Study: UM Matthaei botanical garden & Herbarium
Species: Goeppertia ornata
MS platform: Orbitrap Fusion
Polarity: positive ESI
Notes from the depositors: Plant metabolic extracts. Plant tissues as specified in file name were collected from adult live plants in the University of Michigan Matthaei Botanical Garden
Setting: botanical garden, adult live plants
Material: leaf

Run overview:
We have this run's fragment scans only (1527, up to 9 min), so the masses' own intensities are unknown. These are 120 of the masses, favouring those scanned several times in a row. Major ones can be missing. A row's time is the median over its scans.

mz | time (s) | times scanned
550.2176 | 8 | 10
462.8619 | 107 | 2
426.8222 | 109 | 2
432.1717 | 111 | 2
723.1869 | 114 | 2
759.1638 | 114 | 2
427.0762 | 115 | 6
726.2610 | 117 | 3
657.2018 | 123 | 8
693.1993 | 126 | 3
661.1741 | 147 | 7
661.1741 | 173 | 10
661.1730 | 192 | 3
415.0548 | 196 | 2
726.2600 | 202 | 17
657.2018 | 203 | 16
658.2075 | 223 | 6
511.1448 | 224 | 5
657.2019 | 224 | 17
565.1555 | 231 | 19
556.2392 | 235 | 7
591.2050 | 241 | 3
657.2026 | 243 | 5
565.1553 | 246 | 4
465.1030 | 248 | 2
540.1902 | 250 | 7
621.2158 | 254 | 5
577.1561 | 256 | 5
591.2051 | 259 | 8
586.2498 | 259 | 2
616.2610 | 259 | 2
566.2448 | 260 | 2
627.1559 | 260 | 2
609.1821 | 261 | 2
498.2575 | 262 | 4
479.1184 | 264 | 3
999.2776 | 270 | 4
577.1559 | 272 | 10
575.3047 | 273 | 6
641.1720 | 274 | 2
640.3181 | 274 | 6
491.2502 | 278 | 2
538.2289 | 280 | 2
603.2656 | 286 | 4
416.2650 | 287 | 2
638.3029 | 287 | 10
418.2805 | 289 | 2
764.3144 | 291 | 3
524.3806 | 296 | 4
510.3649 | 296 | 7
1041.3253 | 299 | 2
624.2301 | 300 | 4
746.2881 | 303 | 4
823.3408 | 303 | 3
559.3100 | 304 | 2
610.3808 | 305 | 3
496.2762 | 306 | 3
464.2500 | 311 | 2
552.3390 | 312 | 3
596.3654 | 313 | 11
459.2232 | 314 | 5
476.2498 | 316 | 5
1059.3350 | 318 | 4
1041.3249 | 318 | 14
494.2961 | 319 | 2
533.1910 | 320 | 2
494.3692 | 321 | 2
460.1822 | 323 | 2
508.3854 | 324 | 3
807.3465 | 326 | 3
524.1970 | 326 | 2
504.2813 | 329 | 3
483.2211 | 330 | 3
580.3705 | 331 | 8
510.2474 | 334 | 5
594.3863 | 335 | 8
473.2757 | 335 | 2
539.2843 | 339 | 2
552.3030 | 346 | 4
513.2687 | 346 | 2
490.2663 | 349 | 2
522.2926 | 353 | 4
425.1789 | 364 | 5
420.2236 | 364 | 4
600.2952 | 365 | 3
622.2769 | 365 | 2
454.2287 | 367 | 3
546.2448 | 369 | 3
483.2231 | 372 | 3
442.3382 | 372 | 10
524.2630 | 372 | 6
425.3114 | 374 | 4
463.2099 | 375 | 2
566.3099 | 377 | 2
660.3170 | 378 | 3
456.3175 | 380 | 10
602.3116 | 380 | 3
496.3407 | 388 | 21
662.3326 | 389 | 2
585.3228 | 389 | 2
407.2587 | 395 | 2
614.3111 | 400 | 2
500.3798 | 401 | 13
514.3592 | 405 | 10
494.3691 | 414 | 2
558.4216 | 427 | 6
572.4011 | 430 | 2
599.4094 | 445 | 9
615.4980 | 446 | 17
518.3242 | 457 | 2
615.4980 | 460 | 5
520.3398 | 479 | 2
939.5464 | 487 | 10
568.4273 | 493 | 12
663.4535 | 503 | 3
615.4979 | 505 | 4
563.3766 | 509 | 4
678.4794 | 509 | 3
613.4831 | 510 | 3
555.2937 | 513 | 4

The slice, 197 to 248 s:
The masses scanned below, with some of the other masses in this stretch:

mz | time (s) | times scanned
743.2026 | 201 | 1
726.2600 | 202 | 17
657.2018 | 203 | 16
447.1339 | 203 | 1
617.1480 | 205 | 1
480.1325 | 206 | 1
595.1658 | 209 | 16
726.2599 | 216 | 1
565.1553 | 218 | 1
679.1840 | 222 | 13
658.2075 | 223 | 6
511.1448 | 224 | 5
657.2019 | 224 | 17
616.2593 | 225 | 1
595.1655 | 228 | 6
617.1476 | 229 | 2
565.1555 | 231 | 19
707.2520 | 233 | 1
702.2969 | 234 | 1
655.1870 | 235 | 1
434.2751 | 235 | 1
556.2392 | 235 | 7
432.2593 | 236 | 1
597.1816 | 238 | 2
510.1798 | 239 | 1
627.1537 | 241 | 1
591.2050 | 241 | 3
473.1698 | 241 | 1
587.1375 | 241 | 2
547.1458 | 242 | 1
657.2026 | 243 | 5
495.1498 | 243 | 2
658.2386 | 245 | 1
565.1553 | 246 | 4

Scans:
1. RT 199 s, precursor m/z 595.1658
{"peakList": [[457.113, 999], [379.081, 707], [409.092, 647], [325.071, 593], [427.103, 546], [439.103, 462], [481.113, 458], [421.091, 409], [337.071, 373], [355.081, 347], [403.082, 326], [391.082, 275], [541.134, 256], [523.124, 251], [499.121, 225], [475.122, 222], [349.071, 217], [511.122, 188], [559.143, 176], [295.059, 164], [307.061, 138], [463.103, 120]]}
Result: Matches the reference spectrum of Vicenin 2. Formula C27H30O15, ion [M+H]+, structure O1C(CO)C(O)C(O)C(O)C1c1c(O)c(C2OC(CO)C(O)C(O)C2O)c(O)c2c(=O)cc(-c3ccc(O)cc3)oc12.
Peak formulas, by exact mass: 541.134: C27H25O12+; 523.124: C27H23O11+; 481.113: C25H21O10+; 463.103: C25H19O9+; 457.113: C23H21O10+; 427.103: C22H19O9+; 355.081: C19H15O7+; 337.071: C19H13O6+; 325.071: C18H13O6+; 307.061: C18H11O5+

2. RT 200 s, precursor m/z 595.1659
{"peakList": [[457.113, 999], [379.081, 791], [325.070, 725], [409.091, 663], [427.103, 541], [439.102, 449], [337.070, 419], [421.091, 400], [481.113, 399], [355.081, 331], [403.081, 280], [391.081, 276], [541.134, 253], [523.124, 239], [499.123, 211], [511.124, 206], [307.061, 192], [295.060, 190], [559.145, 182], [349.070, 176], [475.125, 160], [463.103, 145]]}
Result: Vicenin 2, C27H30O15, [M+H]+, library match (level 2). SMILES O=c1cc(-c2ccc(O)cc2)oc2c(C3OC(CO)C(O)C(O)C3O)c(O)c(C3OC(CO)C(O)C(O)C3O)c(O)c12. Compound class: Phenylpropanoids and polyketides / Flavonoids.
Peak formulas, by exact mass: 559.145: C27H27O13+; 541.134: C27H25O12+; 523.124: C27H23O11+; 511.124: C26H23O11+; 499.123: C25H23O11+; 481.113: C25H21O10+; 463.103: C25H19O9+; 457.113: C23H21O10+; 427.103: C22H19O9+; 355.081: C19H15O7+; 337.070: C19H13O6+; 325.070: C18H13O6+; 307.061: C18H11O5+; 295.060: C17H11O5+

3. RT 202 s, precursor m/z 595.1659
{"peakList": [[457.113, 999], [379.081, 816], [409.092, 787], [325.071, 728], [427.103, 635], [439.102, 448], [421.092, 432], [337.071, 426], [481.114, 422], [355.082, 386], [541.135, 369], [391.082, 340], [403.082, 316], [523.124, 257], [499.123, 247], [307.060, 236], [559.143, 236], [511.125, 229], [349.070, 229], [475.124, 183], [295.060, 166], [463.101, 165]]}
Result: Vicenin 2, C27H30O15, [M+H]+, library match (level 2). SMILES O=c1cc(-c2ccc(O)cc2)oc2c(C3OC(CO)C(O)C(O)C3O)c(O)c(C3OC(CO)C(O)C(O)C3O)c(O)c12.
Peak formulas, by exact mass: 541.135: C27H25O12+; 523.124: C27H23O11+; 511.125: C26H23O11+; 499.123: C25H23O11+; 481.114: C25H21O10+; 457.113: C23H21O10+; 427.103: C22H19O9+; 355.082: C19H15O7+; 337.071: C19H13O6+; 325.071: C18H13O6+; 307.060: C18H11O5+; 295.060: C17H11O5+

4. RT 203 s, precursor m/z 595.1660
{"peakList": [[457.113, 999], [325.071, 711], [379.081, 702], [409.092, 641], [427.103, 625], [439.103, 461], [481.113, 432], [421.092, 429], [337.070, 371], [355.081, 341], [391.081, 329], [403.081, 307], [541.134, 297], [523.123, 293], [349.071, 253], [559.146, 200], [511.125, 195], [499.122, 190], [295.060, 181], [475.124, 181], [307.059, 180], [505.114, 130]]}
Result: Vicenin 2, C27H30O15, [M+H]+, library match (level 2). SMILES O=c1cc(-c2ccc(O)cc2)oc2c(C3OC(CO)C(O)C(O)C3O)c(O)c(C3OC(CO)C(O)C(O)C3O)c(O)c12.
Peak formulas, by exact mass: 559.146: C27H27O13+; 541.134: C27H25O12+; 523.123: C27H23O11+; 511.125: C26H23O11+; 505.114: C27H21O10+; 481.113: C25H21O10+; 457.113: C23H21O10+; 427.103: C22H19O9+; 355.081: C19H15O7+; 337.070: C19H13O6+; 325.071: C18H13O6+; 295.060: C17H11O5+

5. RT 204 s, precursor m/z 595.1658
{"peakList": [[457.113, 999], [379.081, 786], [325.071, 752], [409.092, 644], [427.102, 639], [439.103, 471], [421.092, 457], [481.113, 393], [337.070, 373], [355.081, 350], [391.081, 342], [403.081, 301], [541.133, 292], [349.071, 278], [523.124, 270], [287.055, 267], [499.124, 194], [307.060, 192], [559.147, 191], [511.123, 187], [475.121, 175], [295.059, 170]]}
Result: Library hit: Vicenin 2; C27H30O15; [M+H]+; O=c1cc(-c2ccc(O)cc2)oc2c(C3OC(CO)C(O)C(O)C3O)c(O)c(C3OC(CO)C(O)C(O)C3O)c(O)c12.
Peak formulas, by exact mass: 559.147: C27H27O13+; 541.133: C27H25O12+; 523.124: C27H23O11+; 511.123: C26H23O11+; 499.124: C25H23O11+; 481.113: C25H21O10+; 457.113: C23H21O10+; 427.102: C22H19O9+; 355.081: C19H15O7+; 337.070: C19H13O6+; 325.071: C18H13O6+; 307.060: C18H11O5+; 287.055: C15H11O6+

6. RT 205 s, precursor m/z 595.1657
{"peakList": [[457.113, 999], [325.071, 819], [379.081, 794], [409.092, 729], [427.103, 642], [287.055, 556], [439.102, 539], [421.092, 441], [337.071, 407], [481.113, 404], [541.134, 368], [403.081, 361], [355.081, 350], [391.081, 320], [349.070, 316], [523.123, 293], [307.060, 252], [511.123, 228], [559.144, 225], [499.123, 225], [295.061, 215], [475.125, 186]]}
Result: [M+H]+ of Vicenin 2 (C27H30O15); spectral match. O=c1cc(-c2ccc(O)cc2)oc2c(C3OC(CO)C(O)C(O)C3O)c(O)c(C3OC(CO)C(O)C(O)C3O)c(O)c12. Belongs to Phenylpropanoids and polyketides > Flavonoids.
Peak formulas, by exact mass: 559.144: C27H27O13+; 541.134: C27H25O12+; 523.123: C27H23O11+; 511.123: C26H23O11+; 499.123: C25H23O11+; 481.113: C25H21O10+; 457.113: C23H21O10+; 427.103: C22H19O9+; 355.081: C19H15O7+; 337.071: C19H13O6+; 325.071: C18H13O6+; 307.060: C18H11O5+; 295.061: C17H11O5+; 287.055: C15H11O6+

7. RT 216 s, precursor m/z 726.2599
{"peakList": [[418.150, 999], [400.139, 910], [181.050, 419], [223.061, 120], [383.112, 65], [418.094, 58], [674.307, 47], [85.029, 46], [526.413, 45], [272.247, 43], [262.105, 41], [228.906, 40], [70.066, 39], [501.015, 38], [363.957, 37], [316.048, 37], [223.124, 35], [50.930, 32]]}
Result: Likely formula C33H43NO17 ([M+H]+, ion C33H44NO17+).
Peak formulas, by exact mass: 418.150: C21H24NO8+; 400.139: C21H22NO7+; 223.061: C11H11O5+; 181.050: C9H9O4+; 85.029: C4H5O2+

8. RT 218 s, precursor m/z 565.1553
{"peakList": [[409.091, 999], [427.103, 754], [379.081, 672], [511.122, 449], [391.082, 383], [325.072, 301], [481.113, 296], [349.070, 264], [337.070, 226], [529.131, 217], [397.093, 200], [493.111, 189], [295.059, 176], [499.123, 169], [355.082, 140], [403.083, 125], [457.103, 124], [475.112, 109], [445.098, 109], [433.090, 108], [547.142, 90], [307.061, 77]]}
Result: The ion is C26H29O14+.

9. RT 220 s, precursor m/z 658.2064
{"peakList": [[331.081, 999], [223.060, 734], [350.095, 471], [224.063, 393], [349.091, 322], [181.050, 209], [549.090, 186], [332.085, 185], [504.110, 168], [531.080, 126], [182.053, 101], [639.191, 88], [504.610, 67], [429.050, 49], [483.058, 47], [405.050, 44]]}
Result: Likely formula C29H36O17 ([M+H]+, ion C29H37O17+). The selected precursor is its M+1 isotope peak.

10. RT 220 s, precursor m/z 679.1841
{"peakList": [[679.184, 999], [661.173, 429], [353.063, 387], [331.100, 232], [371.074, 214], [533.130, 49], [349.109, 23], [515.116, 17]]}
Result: Likely formula C29H36O17 ([M+Na]+, ion C29H36NaO17+).
Peak formulas, by exact mass: 679.184: C29H36NaO17+ (precursor); 661.173: C29H34NaO16+; 533.130: C25H25O13+; 515.116: C23H24NaO12+; 371.074: C17H16NaO8+; 353.063: C17H14NaO7+; 331.100: C12H20NaO9+

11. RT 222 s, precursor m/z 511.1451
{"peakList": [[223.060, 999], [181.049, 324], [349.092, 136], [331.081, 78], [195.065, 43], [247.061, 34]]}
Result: The ion is C23H27O13+.
Peak formulas, by exact mass: 349.092: C17H17O8+; 331.081: C17H15O7+; 223.060: C11H11O5+; 195.065: C10H11O4+; 181.049: C9H9O4+

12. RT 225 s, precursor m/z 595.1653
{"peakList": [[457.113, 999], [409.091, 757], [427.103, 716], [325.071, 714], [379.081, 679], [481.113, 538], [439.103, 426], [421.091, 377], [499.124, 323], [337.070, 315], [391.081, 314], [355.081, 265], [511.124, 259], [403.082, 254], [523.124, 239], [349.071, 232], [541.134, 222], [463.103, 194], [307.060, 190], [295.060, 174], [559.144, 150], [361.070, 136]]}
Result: [M+H]+, C27H30O15, O=c1cc(-c2ccc(O)cc2)oc2c(C3OC(CO)C(O)C(O)C3O)c(O)c(C3OC(CO)C(O)C(O)C3O)c(O)c12, Vicenin 2 [level 2].
Peak formulas, by exact mass: 559.144: C27H27O13+; 541.134: C27H25O12+; 523.124: C27H23O11+; 511.124: C26H23O11+; 499.124: C25H23O11+; 481.113: C25H21O10+; 463.103: C25H19O9+; 457.113: C23H21O10+; 427.103: C22H19O9+; 355.081: C19H15O7+; 337.070: C19H13O6+; 325.071: C18H13O6+; 307.060: C18H11O5+; 295.060: C17H11O5+

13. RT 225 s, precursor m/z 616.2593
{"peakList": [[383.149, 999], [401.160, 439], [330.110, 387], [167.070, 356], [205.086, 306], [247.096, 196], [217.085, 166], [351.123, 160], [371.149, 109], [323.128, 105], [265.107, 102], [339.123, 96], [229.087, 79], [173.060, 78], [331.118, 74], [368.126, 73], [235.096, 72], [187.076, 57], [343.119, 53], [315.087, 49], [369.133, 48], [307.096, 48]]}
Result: Likely formula C28H38O14 ([M+NH4]+, ion C28H42NO14+). Some main peaks are unassigned, so the spectrum may be mixed.

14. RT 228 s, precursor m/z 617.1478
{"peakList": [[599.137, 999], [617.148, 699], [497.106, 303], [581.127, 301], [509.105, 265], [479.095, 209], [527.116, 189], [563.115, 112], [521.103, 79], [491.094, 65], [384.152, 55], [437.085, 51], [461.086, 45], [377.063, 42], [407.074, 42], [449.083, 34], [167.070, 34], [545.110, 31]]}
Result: [M+Na]+ of C27H30O15, probably Vicenin 2, O=c1cc(-c2ccc(O)cc2)oc2c(C3OC(CO)C(O)C(O)C3O)c(O)c(C3OC(CO)C(O)C(O)C3O)c(O)c12. Likely class: Flavonoids.
Possible structures for C27H30O15 [M+Na]+ (probability): Vicenin 2, O=c1cc(-c2ccc(O)cc2)oc2c(C3OC(CO)C(O)C(O)C3O)c(O)c(C3OC(CO)C(O)C(O)C3O)c(O)c12 (0.83); O=c1c(-c2ccc(O)cc2)coc2c(C3OC(CO)C(O)C(O)C3O)c(O)c(C3OC(CO)C(O)C(O)C3O)c(O)c12 (0.04); other (0.13)
Peak formulas, by exact mass: 617.148: C27H30NaO15+ (precursor); 599.137: C27H28NaO14+; 527.116: C24H24NaO12+; 509.105: C24H22NaO11+; 497.106: C23H22NaO11+; 479.095: C23H20NaO10+; 461.086: C25H17O9+; 437.085: C21H18NaO9+; 407.074: C20H16NaO8+; 377.063: C19H14NaO7+

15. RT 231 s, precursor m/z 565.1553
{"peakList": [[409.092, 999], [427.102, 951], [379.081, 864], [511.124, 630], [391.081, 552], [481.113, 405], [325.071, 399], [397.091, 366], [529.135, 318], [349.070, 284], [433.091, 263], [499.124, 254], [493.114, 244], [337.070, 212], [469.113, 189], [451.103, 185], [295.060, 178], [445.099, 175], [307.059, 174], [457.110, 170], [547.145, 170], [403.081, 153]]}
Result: Isoschaftoside, C26H28O14, [M+H]+, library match (level 2). SMILES O=c1cc(-c2ccc(O)cc2)oc2c(C3OC(CO)C(O)C(O)C3O)c(O)c(C3OCC(O)C(O)C3O)c(O)c12. (Phenylpropanoids and polyketides / Flavonoids).
Peak formulas, by exact mass: 529.135: C26H25O12+; 511.124: C26H23O11+; 499.124: C25H23O11+; 493.114: C26H21O10+; 481.113: C25H21O10+; 469.113: C24H21O10+; 451.103: C24H19O9+; 445.099: C18H21O13+; 433.091: C24H17O8+; 427.102: C22H19O9+; 403.081: C23H15O7+; 397.091: C21H17O8+; 337.070: C19H13O6+; 325.071: C18H13O6+; 295.060: C17H11O5+

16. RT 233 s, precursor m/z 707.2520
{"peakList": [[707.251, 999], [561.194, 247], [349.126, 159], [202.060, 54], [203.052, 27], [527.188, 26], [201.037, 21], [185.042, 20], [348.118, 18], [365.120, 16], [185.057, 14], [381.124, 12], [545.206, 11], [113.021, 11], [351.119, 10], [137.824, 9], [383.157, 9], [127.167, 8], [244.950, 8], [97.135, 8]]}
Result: Likely formula C32H44O16 ([M+Na]+, ion C32H44NaO16+).
Peak formulas, by exact mass: 707.251: C32H44NaO16+ (precursor); 561.194: C26H34NaO12+; 527.188: C26H32NaO10+; 381.124: C11H25O14+; 365.120: C16H22NaO8+; 349.126: C16H22NaO7+; 203.052: C6H12NaO6+; 202.060: C10H11NaO3+•; 201.037: C6H10NaO6+; 185.057: C10H10NaO2+; 185.042: C6H10NaO5+; 113.021: C3H6NaO3+

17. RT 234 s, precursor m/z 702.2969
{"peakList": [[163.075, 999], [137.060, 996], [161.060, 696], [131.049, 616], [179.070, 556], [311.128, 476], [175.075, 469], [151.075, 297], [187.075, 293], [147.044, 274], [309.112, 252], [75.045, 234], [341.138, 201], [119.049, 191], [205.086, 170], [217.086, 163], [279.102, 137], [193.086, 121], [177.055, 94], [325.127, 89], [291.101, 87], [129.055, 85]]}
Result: Appears at about the same time as scan 16, and the two masses fit one molecule, C32H44O16, as [M+Na]+ there and [M+NH4]+ here. So this ion is probably C32H48NO16+.
Peak formulas, by exact mass: 341.138: C20H21O5+; 311.128: C19H19O4+; 309.112: C19H17O4+; 291.101: C19H15O3+; 279.102: C18H15O3+; 217.086: C13H13O3+; 205.086: C12H13O3+; 193.086: C11H13O3+; 187.075: C12H11O2+; 179.070: C10H11O3+; 177.055: C10H9O3+; 175.075: C11H11O2+; 163.075: C10H11O2+; 161.060: C10H9O2+; 151.075: C9H11O2+; 147.044: C9H7O2+; 137.060: C8H9O2+; 131.049: C9H7O+; 129.055: C6H9O3+; 119.049: C8H7O+; 75.045: C3H7O2+

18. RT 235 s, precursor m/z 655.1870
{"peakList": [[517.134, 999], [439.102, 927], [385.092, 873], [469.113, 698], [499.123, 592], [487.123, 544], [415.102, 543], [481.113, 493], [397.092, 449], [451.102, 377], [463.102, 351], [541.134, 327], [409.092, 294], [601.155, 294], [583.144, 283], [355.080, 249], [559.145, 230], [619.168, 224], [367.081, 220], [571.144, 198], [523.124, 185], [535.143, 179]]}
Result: The ion is C29H35O17+. Likely class: Flavonoids.
Peak formulas, by exact mass: 619.168: C29H31O15+; 601.155: C29H29O14+; 583.144: C29H27O13+; 571.144: C28H27O13+; 559.145: C27H27O13+; 541.134: C27H25O12+; 523.124: C27H23O11+; 517.134: C25H25O12+; 487.123: C24H23O11+; 415.102: C21H19O9+; 397.092: C21H17O8+; 385.092: C20H17O8+; 367.081: C20H15O7+

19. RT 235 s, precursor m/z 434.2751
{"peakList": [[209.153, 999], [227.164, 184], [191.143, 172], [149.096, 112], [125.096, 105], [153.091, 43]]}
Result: Ion formula probably C21H40NO8+.
Peak formulas, by exact mass: 227.164: C13H23O3+; 209.153: C13H21O2+; 191.143: C13H19O+; 153.091: C9H13O2+; 149.096: C10H13O+; 125.096: C8H13O+

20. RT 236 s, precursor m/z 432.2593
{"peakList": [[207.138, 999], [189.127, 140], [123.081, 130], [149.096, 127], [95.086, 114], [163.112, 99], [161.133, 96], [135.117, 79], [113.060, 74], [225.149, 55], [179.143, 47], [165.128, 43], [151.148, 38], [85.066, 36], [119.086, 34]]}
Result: Likely formula C21H34O8 ([M+NH4]+, ion C21H38NO8+).
Peak formulas, by exact mass: 225.149: C13H21O3+; 207.138: C13H19O2+; 189.127: C13H17O+; 179.143: C12H19O+; 165.128: C11H17O+; 163.112: C11H15O+; 161.133: C12H17+; 149.096: C10H13O+; 135.117: C10H15+; 123.081: C8H11O+; 113.060: C6H9O2+; 95.086: C7H11+

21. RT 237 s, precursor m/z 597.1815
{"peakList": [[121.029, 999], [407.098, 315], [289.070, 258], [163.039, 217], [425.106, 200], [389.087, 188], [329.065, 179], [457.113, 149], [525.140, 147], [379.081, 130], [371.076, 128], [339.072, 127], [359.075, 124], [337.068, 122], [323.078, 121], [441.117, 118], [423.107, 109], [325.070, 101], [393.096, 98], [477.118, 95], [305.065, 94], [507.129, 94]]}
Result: The ion is C27H33O15+.
Peak formulas, by exact mass: 525.140: C27H25O11+; 507.129: C27H23O10+; 477.118: C26H21O9+; 407.098: C19H19O10+; 389.087: C19H17O9+; 371.076: C19H15O8+; 339.072: C15H15O9+; 329.065: C17H13O7+; 325.070: C18H13O6+; 289.070: C15H13O6+; 163.039: C9H7O3+; 121.029: C7H5O2+

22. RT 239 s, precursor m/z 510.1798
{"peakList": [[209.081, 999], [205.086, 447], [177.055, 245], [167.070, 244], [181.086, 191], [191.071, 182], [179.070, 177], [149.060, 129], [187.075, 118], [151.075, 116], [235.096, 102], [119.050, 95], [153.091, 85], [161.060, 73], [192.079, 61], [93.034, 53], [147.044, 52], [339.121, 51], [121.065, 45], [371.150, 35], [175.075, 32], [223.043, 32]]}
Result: Ion formula probably C24H32NO9S+.
Peak formulas, by exact mass: 235.096: C13H15O4+; 209.081: C11H13O4+; 205.086: C12H13O3+; 191.071: C11H11O3+; 187.075: C12H11O2+; 181.086: C10H13O3+; 179.070: C10H11O3+; 177.055: C10H9O3+; 167.070: C9H11O3+; 161.060: C10H9O2+; 153.091: C9H13O2+; 151.075: C9H11O2+; 149.060: C9H9O2+; 147.044: C9H7O2+; 121.065: C8H9O+; 119.050: C8H7O+; 93.034: C6H5O+

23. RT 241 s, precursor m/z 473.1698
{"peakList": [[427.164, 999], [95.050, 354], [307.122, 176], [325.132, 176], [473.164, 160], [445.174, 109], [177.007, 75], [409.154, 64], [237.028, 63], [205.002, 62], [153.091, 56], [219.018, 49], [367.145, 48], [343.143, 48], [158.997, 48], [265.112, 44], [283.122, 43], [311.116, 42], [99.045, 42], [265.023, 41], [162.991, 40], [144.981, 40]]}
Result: Neutral losses: CH2O2 to 427.164. Low-mass fragments fit 153.091 C9H13O2+, 95.050 C6H7O+. No formula scored well. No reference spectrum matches.

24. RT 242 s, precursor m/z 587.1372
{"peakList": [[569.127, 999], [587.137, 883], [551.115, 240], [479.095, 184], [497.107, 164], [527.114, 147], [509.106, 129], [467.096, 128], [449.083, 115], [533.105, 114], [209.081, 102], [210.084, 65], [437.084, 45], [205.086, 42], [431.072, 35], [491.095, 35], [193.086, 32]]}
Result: [M+Na]+ of C26H28O14. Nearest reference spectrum Schaftoside, O=c1cc(-c2ccc(O)cc2)oc2c(C3OCC(O)C(O)C3O)c(O)c(C3OC(CO)C(O)C(O)C3O)c(O)c12; the fit is partial, so an isomer is as likely. Could also be Isoschaftoside (O=c1cc(-c2ccc(O)cc2)oc2c(C3OC(CO)C(O)C(O)C3O)c(O)c(C3OCC(O)C(O)C3O)c(O)c12). (Phenylpropanoids and polyketides / Flavonoids).
Peak formulas, by exact mass: 587.137: C26H28NaO14+ (precursor); 569.127: C26H26NaO13+; 509.106: C24H22NaO11+; 497.107: C23H22NaO11+; 479.095: C23H20NaO10+; 467.096: C22H20NaO10+; 437.084: C21H18NaO9+

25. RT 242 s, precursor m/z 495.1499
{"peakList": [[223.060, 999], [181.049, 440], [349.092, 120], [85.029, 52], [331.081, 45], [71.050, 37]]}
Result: The ion is C23H27O12+.
Peak formulas, by exact mass: 349.092: C17H17O8+; 331.081: C17H15O7+; 223.060: C11H11O5+; 181.049: C9H9O4+; 85.029: C4H5O2+

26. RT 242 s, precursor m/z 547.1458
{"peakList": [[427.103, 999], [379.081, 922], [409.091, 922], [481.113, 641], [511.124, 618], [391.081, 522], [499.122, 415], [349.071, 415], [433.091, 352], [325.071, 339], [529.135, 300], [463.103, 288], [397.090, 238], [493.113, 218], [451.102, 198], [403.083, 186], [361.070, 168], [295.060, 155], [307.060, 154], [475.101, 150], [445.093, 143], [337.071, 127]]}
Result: The ion is C26H27O13+.
Peak formulas, by exact mass: 529.135: C26H25O12+; 511.124: C26H23O11+; 493.113: C26H21O10+; 481.113: C25H21O10+; 463.103: C25H19O9+; 451.102: C24H19O9+; 445.093: C25H17O8+; 433.091: C24H17O8+; 427.103: C22H19O9+; 409.091: C22H17O8+; 403.083: C23H15O7+; 379.081: C21H15O7+; 349.071: C20H13O6+; 337.071: C19H13O6+; 325.071: C18H13O6+; 307.060: C18H11O5+; 295.060: C17H11O5+

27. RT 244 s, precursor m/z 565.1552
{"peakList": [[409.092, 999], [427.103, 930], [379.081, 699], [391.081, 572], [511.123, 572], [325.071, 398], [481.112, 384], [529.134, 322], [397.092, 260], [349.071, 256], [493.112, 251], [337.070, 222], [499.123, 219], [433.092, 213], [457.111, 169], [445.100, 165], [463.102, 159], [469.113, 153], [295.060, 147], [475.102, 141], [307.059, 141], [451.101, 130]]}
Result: Comes out with scan 24, and together they fit one molecule, C26H28O14, as [M+Na]+ there and [M+H]+ here. From this scan alone: Putatively Isoschaftoside (C26H28O14, [M+H]+): O=c1cc(-c2ccc(O)cc2)oc2c(C3OC(CO)C(O)C(O)C3O)c(O)c(C3OCC(O)C(O)C3O)c(O)c12 Could also be Schaftoside (O=c1cc(-c2ccc(O)cc2)oc2c(C3OCC(O)C(O)C3O)c(O)c(C3OC(CO)C(O)C(O)C3O)c(O)c12).
Peak formulas, by exact mass: 529.134: C26H25O12+; 511.123: C26H23O11+; 499.123: C25H23O11+; 493.112: C26H21O10+; 475.102: C26H19O9+; 469.113: C24H21O10+; 463.102: C25H19O9+; 445.100: C18H21O13+; 433.092: C24H17O8+; 427.103: C22H19O9+; 397.092: C21H17O8+; 337.070: C19H13O6+; 325.071: C18H13O6+; 295.060: C17H11O5+

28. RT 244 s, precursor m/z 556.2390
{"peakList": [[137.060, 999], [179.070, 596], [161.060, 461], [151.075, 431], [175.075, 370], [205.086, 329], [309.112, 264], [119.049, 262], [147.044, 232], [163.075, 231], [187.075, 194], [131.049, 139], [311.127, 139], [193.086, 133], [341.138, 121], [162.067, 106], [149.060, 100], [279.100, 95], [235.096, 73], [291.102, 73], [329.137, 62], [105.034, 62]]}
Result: [M+NH4]+ of C26H34O12; a weak lead is COc1cc(C(OC2OC(CO)C(O)C(O)C2O)C(CO)Oc2ccc(C=CCO)cc2OC)ccc1O or something close to it.
Peak formulas, by exact mass: 291.102: C19H15O3+; 235.096: C13H15O4+; 205.086: C12H13O3+; 193.086: C11H13O3+; 187.075: C12H11O2+; 179.070: C10H11O3+; 175.075: C11H11O2+; 163.075: C10H11O2+; 162.067: C10H10O2+•; 161.060: C10H9O2+; 151.075: C9H11O2+; 149.060: C9H9O2+; 147.044: C9H7O2+; 137.060: C8H9O2+; 131.049: C9H7O+; 119.049: C8H7O+; 105.034: C7H5O+

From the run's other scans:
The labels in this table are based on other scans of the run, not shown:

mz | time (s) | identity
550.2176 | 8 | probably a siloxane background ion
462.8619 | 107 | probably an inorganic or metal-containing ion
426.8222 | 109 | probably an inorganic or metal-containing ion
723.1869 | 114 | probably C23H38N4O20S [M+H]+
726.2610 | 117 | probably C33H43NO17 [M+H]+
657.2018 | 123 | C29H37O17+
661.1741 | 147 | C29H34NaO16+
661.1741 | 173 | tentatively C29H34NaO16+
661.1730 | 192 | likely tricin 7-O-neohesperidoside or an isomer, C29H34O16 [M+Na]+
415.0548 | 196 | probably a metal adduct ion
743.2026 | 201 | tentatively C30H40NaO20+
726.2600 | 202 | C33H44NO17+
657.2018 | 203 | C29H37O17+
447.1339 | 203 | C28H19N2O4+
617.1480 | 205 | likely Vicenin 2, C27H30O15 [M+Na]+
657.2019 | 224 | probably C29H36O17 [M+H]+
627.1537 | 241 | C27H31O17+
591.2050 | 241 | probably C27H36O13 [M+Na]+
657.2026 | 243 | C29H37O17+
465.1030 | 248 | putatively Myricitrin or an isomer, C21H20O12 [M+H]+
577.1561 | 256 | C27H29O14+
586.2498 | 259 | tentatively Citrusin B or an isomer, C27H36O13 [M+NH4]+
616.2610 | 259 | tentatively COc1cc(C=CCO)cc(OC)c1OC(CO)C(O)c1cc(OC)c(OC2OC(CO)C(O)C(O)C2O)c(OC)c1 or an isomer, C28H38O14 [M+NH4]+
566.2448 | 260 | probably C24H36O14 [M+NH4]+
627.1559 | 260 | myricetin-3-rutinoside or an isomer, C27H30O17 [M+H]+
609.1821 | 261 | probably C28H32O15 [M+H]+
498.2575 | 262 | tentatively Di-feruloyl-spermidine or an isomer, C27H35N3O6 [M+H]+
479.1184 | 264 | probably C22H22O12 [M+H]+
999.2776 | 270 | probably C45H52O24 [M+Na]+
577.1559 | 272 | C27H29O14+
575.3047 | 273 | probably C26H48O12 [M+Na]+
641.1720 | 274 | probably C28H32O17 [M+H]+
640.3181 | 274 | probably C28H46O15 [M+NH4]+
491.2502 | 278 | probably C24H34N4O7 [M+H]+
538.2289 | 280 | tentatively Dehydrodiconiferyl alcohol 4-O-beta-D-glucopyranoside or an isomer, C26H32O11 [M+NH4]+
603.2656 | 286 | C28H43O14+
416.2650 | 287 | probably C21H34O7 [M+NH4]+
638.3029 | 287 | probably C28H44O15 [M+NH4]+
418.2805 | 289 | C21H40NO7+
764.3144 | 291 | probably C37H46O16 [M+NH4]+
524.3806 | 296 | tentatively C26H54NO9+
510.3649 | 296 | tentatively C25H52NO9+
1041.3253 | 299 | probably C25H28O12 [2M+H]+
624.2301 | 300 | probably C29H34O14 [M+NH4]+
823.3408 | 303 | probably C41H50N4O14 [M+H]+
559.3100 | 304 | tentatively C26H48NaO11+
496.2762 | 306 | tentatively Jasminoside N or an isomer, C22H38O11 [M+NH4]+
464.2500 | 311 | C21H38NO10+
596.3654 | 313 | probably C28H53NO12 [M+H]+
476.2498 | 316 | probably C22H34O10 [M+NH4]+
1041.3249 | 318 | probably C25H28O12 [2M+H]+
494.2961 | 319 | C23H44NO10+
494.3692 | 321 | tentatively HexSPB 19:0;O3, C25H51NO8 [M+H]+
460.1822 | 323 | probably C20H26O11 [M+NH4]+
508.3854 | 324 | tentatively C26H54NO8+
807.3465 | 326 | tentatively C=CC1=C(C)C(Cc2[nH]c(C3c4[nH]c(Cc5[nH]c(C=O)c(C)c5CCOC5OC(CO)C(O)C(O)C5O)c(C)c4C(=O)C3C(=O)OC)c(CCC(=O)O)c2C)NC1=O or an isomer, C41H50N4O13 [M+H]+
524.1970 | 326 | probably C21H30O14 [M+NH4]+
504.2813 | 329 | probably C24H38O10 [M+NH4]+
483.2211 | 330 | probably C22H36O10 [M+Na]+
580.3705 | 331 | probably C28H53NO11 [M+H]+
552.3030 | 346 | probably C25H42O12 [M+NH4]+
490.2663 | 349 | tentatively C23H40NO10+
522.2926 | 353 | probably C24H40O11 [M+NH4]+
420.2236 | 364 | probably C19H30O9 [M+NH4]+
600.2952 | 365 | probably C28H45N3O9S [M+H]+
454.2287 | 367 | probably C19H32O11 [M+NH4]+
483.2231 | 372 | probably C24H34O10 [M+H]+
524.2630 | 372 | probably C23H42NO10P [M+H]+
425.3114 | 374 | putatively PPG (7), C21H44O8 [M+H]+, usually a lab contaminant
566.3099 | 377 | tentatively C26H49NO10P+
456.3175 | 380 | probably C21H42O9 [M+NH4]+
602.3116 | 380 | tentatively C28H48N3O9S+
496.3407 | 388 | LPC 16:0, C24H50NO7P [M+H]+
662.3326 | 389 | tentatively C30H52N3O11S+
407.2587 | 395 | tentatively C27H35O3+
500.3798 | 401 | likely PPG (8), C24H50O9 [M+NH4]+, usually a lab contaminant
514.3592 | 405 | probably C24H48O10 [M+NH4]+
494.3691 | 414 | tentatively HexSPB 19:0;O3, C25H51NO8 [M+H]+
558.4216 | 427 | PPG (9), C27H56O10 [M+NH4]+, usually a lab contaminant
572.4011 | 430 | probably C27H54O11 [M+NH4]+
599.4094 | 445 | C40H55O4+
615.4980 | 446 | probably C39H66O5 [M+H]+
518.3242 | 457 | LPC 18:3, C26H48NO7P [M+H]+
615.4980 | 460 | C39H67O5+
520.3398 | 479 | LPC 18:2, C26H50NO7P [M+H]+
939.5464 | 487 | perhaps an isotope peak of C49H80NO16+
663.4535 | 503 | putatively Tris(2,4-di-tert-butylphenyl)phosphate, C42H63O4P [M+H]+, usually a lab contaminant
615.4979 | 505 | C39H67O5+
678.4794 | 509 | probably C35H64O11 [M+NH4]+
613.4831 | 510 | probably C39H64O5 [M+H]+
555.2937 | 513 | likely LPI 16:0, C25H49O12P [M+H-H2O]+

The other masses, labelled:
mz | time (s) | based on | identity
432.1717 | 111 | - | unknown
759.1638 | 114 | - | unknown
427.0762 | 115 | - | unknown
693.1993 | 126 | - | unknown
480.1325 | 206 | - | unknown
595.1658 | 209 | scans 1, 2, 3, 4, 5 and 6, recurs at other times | putatively Vicenin 2, C27H30O15 [M+H]+ (perhaps background, or a peak's tail)
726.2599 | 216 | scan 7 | probably C33H43NO17 [M+H]+
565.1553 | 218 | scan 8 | probably C26H29O14+
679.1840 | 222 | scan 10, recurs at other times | probably C29H36O17 [M+Na]+ (perhaps background, or a peak's tail)
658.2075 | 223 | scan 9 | perhaps an isotope peak of C29H37O17+
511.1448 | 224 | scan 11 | C23H27O13+
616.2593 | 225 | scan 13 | probably C28H38O14 [M+NH4]+ (the spectrum may be mixed)
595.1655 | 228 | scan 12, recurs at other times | putatively Vicenin 2, C27H30O15 [M+H]+ (perhaps background, or a peak's tail)
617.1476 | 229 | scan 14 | likely Vicenin 2, C27H30O15 [M+Na]+
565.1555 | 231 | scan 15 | putatively Isoschaftoside, C26H28O14 [M+H]+
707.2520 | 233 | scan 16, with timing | probably [M+Na]+ of the molecule that gives 702.2969 (C32H44O16)
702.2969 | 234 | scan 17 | probably C32H44O16 [M+NH4]+
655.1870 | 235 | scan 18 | C29H35O17+
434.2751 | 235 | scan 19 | tentatively C21H40NO8+
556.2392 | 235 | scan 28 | tentatively COc1cc(C(OC2OC(CO)C(O)C(O)C2O)C(CO)Oc2ccc(C=CCO)cc2OC)ccc1O or an isomer, C26H34O12 [M+NH4]+
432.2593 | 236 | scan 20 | probably C21H34O8 [M+NH4]+
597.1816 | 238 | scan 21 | C27H33O15+
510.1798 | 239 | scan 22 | tentatively C24H32NO9S+
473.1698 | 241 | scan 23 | unknown
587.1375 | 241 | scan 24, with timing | tentatively Schaftoside or an isomer, C26H28O14 [M+Na]+, though it may just be [M+Na]+ of the molecule that gives 565.1553 (putatively Isoschaftoside or an isomer)
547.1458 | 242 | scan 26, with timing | probably [M+H-H2O]+ of the molecule that gives 565.1553 (putatively Isoschaftoside or an isomer)
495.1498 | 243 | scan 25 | C23H27O12+
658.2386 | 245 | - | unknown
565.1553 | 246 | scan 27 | putatively Isoschaftoside or an isomer, C26H28O14 [M+H]+
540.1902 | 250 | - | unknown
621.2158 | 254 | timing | probably [M+Na]+ of the molecule that gives 616.2610 (C28H38O14)
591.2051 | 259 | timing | probably [M+Na]+ of the molecule that gives 586.2498 (tentatively Citrusin B or an isomer)
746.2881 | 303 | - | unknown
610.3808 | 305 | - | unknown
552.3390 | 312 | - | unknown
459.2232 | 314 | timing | probably [M+H]+ of the molecule that gives 476.2498 (C22H34O10)
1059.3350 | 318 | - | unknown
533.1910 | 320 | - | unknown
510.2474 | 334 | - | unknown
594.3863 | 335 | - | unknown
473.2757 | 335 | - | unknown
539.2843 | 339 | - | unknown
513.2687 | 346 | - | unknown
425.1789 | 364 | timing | probably [M+Na]+ of the molecule that gives 420.2236 (C19H30O9)
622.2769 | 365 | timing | probably [M+Na]+ of the molecule that gives 600.2952 (C28H45N3O9S)
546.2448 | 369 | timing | probably [M+Na]+ of the molecule that gives 524.2630 (C23H42NO10P)
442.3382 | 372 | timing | probably [M+NH4]+ of the molecule that gives 425.3114 (putatively PPG (7)), usually a lab contaminant
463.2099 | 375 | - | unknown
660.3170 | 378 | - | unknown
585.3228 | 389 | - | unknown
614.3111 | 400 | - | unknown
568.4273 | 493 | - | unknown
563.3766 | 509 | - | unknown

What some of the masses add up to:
- At 234 s, 2 masses probably come from one molecule, C32H44O16: 702.2969 [M+NH4]+ and 707.2520 [M+Na]+.
- At 246 s, 2 masses probably come from one molecule, putatively Isoschaftoside or an isomer (C26H28O14): 565.1553 [M+H]+ and 547.1458 [M+H-H2O]+.
- At 259 s, 2 masses probably come from one molecule, tentatively Citrusin B or an isomer (C27H36O13): 586.2498 [M+NH4]+ and 591.2051 [M+Na]+.
- At 259 s, 2 masses probably come from one molecule, tentatively COc1cc(C=CCO)cc(OC)c1OC(CO)C(O)c1cc(OC)c(OC2OC(CO)C(O)C(O)C2O)c(OC)c1 or an isomer (C28H38O14): 616.2610 [M+NH4]+ and 621.2158 [M+Na]+.
- At 316 s, 2 masses probably come from one molecule, C22H34O10: 476.2498 [M+NH4]+ and 459.2232 [M+H]+.
- At 364 s, 2 masses probably come from one molecule, C19H30O9: 420.2236 [M+NH4]+ and 425.1789 [M+Na]+.
- At 365 s, 2 masses probably come from one molecule, C28H45N3O9S: 600.2952 [M+H]+ and 622.2769 [M+Na]+.
- At 372 s, 2 masses probably come from one molecule, C23H42NO10P: 524.2630 [M+H]+ and 546.2448 [M+Na]+.
- At 374 s, 2 masses probably come from one molecule, putatively PPG (7) (C21H44O8), usually a lab contaminant: 425.3114 [M+H]+ and 442.3382 [M+NH4]+.